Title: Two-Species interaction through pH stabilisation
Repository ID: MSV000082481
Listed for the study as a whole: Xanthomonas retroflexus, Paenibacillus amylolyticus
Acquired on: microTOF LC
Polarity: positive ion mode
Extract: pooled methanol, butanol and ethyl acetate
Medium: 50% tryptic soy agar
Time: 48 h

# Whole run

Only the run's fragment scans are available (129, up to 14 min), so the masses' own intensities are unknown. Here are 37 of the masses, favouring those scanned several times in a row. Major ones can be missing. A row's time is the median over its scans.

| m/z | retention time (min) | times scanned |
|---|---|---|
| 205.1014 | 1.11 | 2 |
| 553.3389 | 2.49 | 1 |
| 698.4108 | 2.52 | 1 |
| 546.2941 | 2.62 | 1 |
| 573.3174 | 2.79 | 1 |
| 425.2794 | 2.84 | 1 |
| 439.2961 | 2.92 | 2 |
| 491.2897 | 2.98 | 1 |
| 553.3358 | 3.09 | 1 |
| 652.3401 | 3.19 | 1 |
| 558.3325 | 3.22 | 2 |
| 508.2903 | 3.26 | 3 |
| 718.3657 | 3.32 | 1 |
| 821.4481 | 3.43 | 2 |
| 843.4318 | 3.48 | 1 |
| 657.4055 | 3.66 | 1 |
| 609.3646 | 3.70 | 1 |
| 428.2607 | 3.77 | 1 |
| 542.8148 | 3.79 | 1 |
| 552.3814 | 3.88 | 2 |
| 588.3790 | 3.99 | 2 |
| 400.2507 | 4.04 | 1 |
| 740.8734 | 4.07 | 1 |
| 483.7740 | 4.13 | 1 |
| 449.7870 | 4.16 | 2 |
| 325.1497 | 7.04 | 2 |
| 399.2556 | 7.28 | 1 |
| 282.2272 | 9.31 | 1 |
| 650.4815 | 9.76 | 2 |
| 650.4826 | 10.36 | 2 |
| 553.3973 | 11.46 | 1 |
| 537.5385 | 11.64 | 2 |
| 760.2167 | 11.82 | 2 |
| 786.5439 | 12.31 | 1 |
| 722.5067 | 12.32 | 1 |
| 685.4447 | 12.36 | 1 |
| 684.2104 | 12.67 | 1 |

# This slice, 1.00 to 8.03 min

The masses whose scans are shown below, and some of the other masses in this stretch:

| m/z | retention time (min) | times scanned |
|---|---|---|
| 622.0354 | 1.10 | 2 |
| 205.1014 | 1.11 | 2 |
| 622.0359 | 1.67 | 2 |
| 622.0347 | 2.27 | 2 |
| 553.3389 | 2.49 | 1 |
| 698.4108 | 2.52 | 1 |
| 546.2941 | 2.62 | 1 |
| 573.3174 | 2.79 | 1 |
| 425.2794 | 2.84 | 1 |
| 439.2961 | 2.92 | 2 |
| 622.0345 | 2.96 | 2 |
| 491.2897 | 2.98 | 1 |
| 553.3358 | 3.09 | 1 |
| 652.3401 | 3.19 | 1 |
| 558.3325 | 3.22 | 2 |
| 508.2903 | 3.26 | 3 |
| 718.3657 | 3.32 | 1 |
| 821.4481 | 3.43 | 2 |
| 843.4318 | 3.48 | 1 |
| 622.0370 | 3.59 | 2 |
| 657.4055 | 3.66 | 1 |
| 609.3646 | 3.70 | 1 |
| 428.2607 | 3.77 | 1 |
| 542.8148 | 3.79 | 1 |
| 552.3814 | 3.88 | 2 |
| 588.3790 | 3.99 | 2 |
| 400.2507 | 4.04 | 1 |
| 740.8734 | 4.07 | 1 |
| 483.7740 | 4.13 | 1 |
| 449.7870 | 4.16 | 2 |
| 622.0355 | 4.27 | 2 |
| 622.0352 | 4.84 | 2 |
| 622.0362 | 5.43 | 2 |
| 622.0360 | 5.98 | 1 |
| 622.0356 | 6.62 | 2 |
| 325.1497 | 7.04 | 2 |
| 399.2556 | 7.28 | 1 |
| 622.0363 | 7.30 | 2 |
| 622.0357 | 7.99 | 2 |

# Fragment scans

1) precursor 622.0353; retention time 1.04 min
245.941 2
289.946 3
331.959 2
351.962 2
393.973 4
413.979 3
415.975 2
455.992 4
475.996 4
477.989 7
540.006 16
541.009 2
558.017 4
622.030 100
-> Reads as inorganic or metal-containing ion. A better scan would help confirm this.

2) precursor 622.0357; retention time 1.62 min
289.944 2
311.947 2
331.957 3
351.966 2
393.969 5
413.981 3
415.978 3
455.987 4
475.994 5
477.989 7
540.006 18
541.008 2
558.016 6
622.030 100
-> Reads as inorganic or metal-containing ion. A better scan would help confirm this.

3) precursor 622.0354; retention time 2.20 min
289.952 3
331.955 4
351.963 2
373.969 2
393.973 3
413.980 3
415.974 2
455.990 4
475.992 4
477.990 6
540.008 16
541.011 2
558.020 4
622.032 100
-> Reads as inorganic or metal-containing ion. A better scan would help confirm this.

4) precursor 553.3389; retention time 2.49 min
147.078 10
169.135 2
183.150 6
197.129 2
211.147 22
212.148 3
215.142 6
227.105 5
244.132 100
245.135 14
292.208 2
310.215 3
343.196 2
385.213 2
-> Tentatively CC(C)CC(N)C(=O)N1CCCC1C(=O)NC(C(=O)N1CCCC1C(=O)NC(CCC(N)=O)C(=O)O)C(C)C or a related isomer (C26H44N6O7, [M+H]+).
Assigned peaks: m/z 183.150 C10H19N2O+ | m/z 147.078 C5H11N2O3+

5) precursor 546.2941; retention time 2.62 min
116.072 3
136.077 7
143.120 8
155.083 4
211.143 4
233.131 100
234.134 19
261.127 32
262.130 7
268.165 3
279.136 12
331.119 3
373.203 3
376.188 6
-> Tentatively CC(N)C(=O)NC(C(=O)N1CCCC1C(=O)NC(Cc1ccc(O)cc1)C(=O)N1CCCC1C(=O)O)C(C)C or a related isomer (C27H39N5O7, [M+H]+). Class: Polypeptides.
Assigned peaks: m/z 143.120 C7H15N2O+ | m/z 136.077 C8H10NO+

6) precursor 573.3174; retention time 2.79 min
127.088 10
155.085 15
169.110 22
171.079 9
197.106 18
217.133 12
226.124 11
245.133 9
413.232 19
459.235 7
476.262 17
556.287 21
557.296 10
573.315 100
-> Ion formula probably C27H41N8O6+. A better scan would help confirm this.
Possible structures for C27H40N8O6 [M+H]+ (probability): NC(N)=NCCCC(N)C(=O)NCC(=O)N1CCCC1C(=O)NC(Cc1ccccc1)C(=O)N1CCCC1C(=O)O, p=0.17 | not listed, p=0.83
Assigned peaks: m/z 573.315 precursor | m/z 556.287 C27H38N7O6+ | m/z 476.262 C22H34N7O5+ | m/z 459.235 C22H31N6O5+ | m/z 226.124 C15H16NO+ | m/z 169.110 C7H13N4O+ | m/z 155.085 C12H11+ | m/z 127.088 C6H11N2O+

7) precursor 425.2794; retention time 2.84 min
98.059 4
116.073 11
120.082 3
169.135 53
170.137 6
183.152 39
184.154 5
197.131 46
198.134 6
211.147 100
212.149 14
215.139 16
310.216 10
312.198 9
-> Ion C21H37N4O5+, likely [M+H]+ of C21H36N4O5; structure open. A better scan would help confirm this.
Possible structures for C21H36N4O5 [M+H]+ (probability): CC(C)CC(N)C(=O)N1CCCC1C(=O)NC(C(=O)N1CCCC1C(=O)O)C(C)C (in silico), p=0.10 | CCC(C)C(N)C(=O)N1CCCC1C(=O)NC(C(=O)N1CCCC1C(=O)O)C(C)C (in silico), p=0.03 | not listed, p=0.87
Assigned peaks: m/z 312.198 C20H26NO2+ | m/z 310.216 C16H28N3O3+ | m/z 215.139 C10H19N2O3+ | m/z 183.152 C10H19N2O+ | m/z 169.135 C9H17N2O+ | m/z 116.073 C5H10NO2+

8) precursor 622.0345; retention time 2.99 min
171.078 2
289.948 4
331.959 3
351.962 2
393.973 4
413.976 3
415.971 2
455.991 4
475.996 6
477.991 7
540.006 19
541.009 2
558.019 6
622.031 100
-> Reads as inorganic or metal-containing ion. A better scan would help confirm this.

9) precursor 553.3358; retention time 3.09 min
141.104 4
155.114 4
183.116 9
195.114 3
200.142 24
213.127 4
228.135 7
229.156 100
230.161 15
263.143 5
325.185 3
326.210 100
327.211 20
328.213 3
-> Tentatively CCC(C)C(NC(=O)C(N)CC(N)=O)C(=O)N1CCCC1C(=O)N1CCCC1C(=O)NC(CC(C)C)C(=O)O or a related isomer (C26H44N6O7, [M+H]+). Class: Polypeptides. A better scan would help confirm this.
Possible structures for C26H44N6O7 [M+H]+ (probability): CCC(C)C(NC(=O)C(N)CC(N)=O)C(=O)N1CCCC1C(=O)N1CCCC1C(=O)NC(CC(C)C)C(=O)O, p=0.29 | CCC(C)C(NC(=O)C1CCCN1C(=O)C1CCCN1C(=O)C(NC(=O)C(N)CC(N)=O)C(C)CC)C(=O)O (in silico), p=0.04 | not listed, p=0.67
Assigned peaks: m/z 229.156 C11H21N2O3+ | m/z 228.135 C10H18N3O3+ | m/z 183.116 C9H15N2O2+

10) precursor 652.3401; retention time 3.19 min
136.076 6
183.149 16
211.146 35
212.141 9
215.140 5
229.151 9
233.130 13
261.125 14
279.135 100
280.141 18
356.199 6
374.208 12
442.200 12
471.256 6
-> Tentatively CC(C)CC(N)C(=O)N1CCCC1C(=O)NC(Cc1ccc(O)cc1)C(=O)N1CCCC1C(=O)NC(Cc1ccc(O)cc1)C(=O)O or a related isomer (C34H45N5O8, [M+H]+).
Possible structures for C34H45N5O8 [M+H]+ (probability): CC(C)CC(N)C(=O)N1CCCC1C(=O)NC(Cc1ccc(O)cc1)C(=O)N1CCCC1C(=O)NC(Cc1ccc(O)cc1)C(=O)O, p=0.24 | CCC(C)C(N)C(=O)N1CCCC1C(=O)NC(Cc1ccc(O)cc1)C(=O)N1CCCC1C(=O)NC(Cc1ccc(O)cc1)C(=O)O (in silico), p=0.04 | not listed, p=0.72
Assigned peaks: m/z 279.135 C14H19N2O4+ | m/z 261.125 C14H17N2O3+ | m/z 233.130 C13H17N2O2+ | m/z 215.140 C10H19N2O3+ | m/z 212.141 C10H18N3O2+ | m/z 211.146 C11H19N2O2+ | m/z 136.076 C8H10NO+

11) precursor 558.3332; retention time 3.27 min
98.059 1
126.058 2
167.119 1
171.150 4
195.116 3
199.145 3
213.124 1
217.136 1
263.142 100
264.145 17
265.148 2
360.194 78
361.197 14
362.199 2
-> [M+H]+ of C29H43N5O6; probably CC(C)C(N)C(=O)NC(C(=O)N1CCCC1C(=O)N1CCCC1C(=O)NC(Cc1ccccc1)C(=O)O)C(C)C or a near isomer. Class: Polypeptides.

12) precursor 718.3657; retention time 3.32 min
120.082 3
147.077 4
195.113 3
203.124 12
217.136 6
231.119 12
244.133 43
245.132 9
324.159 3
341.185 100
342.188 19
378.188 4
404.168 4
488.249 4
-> Ion formula probably C34H52N7O8S+.
Assigned peaks: m/z 203.124 C9H19N2OS+ | m/z 147.077 C5H11N2O3+

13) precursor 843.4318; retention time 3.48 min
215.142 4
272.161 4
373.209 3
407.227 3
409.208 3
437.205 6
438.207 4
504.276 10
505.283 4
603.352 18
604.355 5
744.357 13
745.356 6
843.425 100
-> Ion C38H60N8NaO12+, likely [M+Na]+ of C38H60N8O12; structure open. Another ion of the same compound would help confirm this.

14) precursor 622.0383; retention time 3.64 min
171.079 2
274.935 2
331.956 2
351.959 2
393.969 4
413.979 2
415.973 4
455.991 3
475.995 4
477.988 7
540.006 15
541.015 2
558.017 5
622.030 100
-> Reads as inorganic or metal-containing ion.

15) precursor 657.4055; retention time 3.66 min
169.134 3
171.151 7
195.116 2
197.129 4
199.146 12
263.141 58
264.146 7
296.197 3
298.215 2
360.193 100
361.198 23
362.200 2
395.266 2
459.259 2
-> [M+H]+ of C34H52N6O7; probably CC(C)C(N)C(=O)NC(C(=O)NC(C(=O)N1CCCC1C(=O)N1CCCC1C(=O)NC(Cc1ccccc1)C(=O)O)C(C)C)C(C)C or a near isomer. Class: Polypeptides.
Assigned peaks: m/z 263.141 C14H19N2O3+ | m/z 199.146 C10H19N2O2+ | m/z 171.151 C9H19N2O+

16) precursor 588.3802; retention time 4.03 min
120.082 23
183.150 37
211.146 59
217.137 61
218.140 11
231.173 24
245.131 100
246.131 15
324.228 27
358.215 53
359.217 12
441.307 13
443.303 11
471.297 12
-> Ion C31H50N5O6+, likely [M+H]+ of C31H49N5O6; structure open. Class: Polypeptides. A better scan would help confirm this.
Possible structures for C31H49N5O6 [M+H]+ (probability): CCC(C)C(NC(=O)C(NC(=O)C1CCCN1C(=O)C(N)Cc1ccccc1)C(C)CC)C(=O)NC(C(=O)O)C(C)C, p=0.12 | CCC(C)C(NC(=O)C1CCCN1C(=O)C(N)Cc1ccccc1)C(=O)NC(CC(C)C)C(=O)NC(C(=O)O)C(C)C, p=0.03 | not listed, p=0.85
Assigned peaks: m/z 471.297 C26H39N4O4+ | m/z 443.303 C25H39N4O3+ | m/z 358.215 C20H28N3O3+ | m/z 246.131 C18H16N+ | m/z 217.137 C13H17N2O+ | m/z 211.146 C11H19N2O2+ | m/z 183.150 C10H19N2O+ | m/z 120.082 C8H10N+

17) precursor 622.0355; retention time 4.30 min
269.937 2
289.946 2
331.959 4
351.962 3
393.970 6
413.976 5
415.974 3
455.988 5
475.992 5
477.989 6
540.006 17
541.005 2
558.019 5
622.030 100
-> Reads as inorganic or metal-containing ion. A better scan would help confirm this.

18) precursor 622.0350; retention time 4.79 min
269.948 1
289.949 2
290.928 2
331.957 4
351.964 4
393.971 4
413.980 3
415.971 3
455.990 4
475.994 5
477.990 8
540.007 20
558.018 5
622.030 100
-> Reads as inorganic or metal-containing ion. A better scan would help confirm this.

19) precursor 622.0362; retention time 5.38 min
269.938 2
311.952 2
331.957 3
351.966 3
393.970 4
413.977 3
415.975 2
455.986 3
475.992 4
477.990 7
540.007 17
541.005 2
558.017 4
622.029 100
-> Reads as inorganic or metal-containing ion. A better scan would help confirm this.

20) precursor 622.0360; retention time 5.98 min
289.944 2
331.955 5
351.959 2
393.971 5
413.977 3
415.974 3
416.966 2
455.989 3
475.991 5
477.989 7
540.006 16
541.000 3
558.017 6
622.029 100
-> Reads as inorganic or metal-containing ion. A better scan would help confirm this.

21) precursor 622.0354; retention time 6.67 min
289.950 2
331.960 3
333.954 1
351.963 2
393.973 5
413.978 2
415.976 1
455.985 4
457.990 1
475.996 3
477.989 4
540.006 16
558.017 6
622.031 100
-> Reads as inorganic or metal-containing ion. A better scan would help confirm this.

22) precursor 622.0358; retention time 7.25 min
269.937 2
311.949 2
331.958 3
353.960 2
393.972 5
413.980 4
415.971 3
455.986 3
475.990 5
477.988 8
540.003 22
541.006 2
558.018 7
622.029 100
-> Reads as inorganic or metal-containing ion. A better scan would help confirm this.

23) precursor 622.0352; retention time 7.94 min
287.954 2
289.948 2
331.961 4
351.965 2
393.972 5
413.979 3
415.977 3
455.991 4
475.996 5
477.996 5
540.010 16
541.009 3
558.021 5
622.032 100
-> Reads as inorganic or metal-containing ion. A better scan would help confirm this.

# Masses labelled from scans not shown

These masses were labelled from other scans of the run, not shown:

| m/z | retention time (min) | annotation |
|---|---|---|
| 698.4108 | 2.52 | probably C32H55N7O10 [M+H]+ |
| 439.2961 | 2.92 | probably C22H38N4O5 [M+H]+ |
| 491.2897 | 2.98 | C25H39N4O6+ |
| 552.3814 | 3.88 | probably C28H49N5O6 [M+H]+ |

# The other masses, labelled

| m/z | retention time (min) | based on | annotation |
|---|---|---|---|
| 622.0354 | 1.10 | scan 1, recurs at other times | probably an inorganic or metal-containing ion (perhaps background, or a peak's tail) |
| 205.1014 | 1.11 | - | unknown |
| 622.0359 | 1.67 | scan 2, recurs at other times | probably an inorganic or metal-containing ion (perhaps background, or a peak's tail) |
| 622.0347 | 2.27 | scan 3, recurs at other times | probably an inorganic or metal-containing ion (perhaps background, or a peak's tail) |
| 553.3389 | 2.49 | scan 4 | tentatively CC(C)CC(N)C(=O)N1CCCC1C(=O)NC(C(=O)N1CCCC1C(=O)NC(CCC(N)=O)C(=O)O)C(C)C or an isomer, C26H44N6O7 [M+H]+ |
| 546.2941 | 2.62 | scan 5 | tentatively CC(N)C(=O)NC(C(=O)N1CCCC1C(=O)NC(Cc1ccc(O)cc1)C(=O)N1CCCC1C(=O)O)C(C)C or an isomer, C27H39N5O7 [M+H]+ |
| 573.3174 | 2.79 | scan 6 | tentatively C27H41N8O6+ |
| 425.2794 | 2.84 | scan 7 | probably C21H36N4O5 [M+H]+ |
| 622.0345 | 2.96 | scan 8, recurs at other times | probably an inorganic or metal-containing ion (perhaps background, or a peak's tail) |
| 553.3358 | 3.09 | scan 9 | tentatively CCC(C)C(NC(=O)C(N)CC(N)=O)C(=O)N1CCCC1C(=O)N1CCCC1C(=O)NC(CC(C)C)C(=O)O or an isomer, C26H44N6O7 [M+H]+ |
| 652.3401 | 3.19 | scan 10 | tentatively CC(C)CC(N)C(=O)N1CCCC1C(=O)NC(Cc1ccc(O)cc1)C(=O)N1CCCC1C(=O)NC(Cc1ccc(O)cc1)C(=O)O or an isomer, C34H45N5O8 [M+H]+ |
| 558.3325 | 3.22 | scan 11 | likely CC(C)C(N)C(=O)NC(C(=O)N1CCCC1C(=O)N1CCCC1C(=O)NC(Cc1ccccc1)C(=O)O)C(C)C or an isomer, C29H43N5O6 [M+H]+ |
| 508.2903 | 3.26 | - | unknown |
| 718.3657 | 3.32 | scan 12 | tentatively C34H52N7O8S+ |
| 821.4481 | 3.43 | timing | probably [M+H]+ of the molecule that gives 843.4318 (C38H60N8O12) |
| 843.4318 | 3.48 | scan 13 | probably C38H60N8O12 [M+Na]+ |
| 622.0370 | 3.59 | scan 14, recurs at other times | probably an inorganic or metal-containing ion (perhaps background, or a peak's tail) |
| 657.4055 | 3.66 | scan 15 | likely CC(C)C(N)C(=O)NC(C(=O)NC(C(=O)N1CCCC1C(=O)N1CCCC1C(=O)NC(Cc1ccccc1)C(=O)O)C(C)C)C(C)C or an isomer, C34H52N6O7 [M+H]+ |
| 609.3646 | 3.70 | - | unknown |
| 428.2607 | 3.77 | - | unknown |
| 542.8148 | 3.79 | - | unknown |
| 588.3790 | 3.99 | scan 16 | probably C31H49N5O6 [M+H]+ |
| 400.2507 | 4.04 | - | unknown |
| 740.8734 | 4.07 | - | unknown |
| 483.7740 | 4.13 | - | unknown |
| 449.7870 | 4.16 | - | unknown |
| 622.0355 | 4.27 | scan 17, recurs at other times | probably an inorganic or metal-containing ion (perhaps background, or a peak's tail) |
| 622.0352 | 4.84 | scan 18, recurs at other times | probably an inorganic or metal-containing ion (perhaps background, or a peak's tail) |
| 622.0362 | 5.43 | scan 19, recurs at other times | probably an inorganic or metal-containing ion (perhaps background, or a peak's tail) |
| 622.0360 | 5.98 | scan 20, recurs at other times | probably an inorganic or metal-containing ion (perhaps background, or a peak's tail) |
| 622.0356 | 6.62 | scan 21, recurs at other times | probably an inorganic or metal-containing ion (perhaps background, or a peak's tail) |
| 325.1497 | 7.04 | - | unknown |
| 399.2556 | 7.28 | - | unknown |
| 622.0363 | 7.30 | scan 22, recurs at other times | probably an inorganic or metal-containing ion (perhaps background, or a peak's tail) |
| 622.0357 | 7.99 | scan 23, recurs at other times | probably an inorganic or metal-containing ion (perhaps background, or a peak's tail) |

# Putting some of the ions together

- At 3.48 min, 2 masses probably come from one molecule, C38H60N8O12: 843.4318 [M+Na]+ and 821.4481 [M+H]+.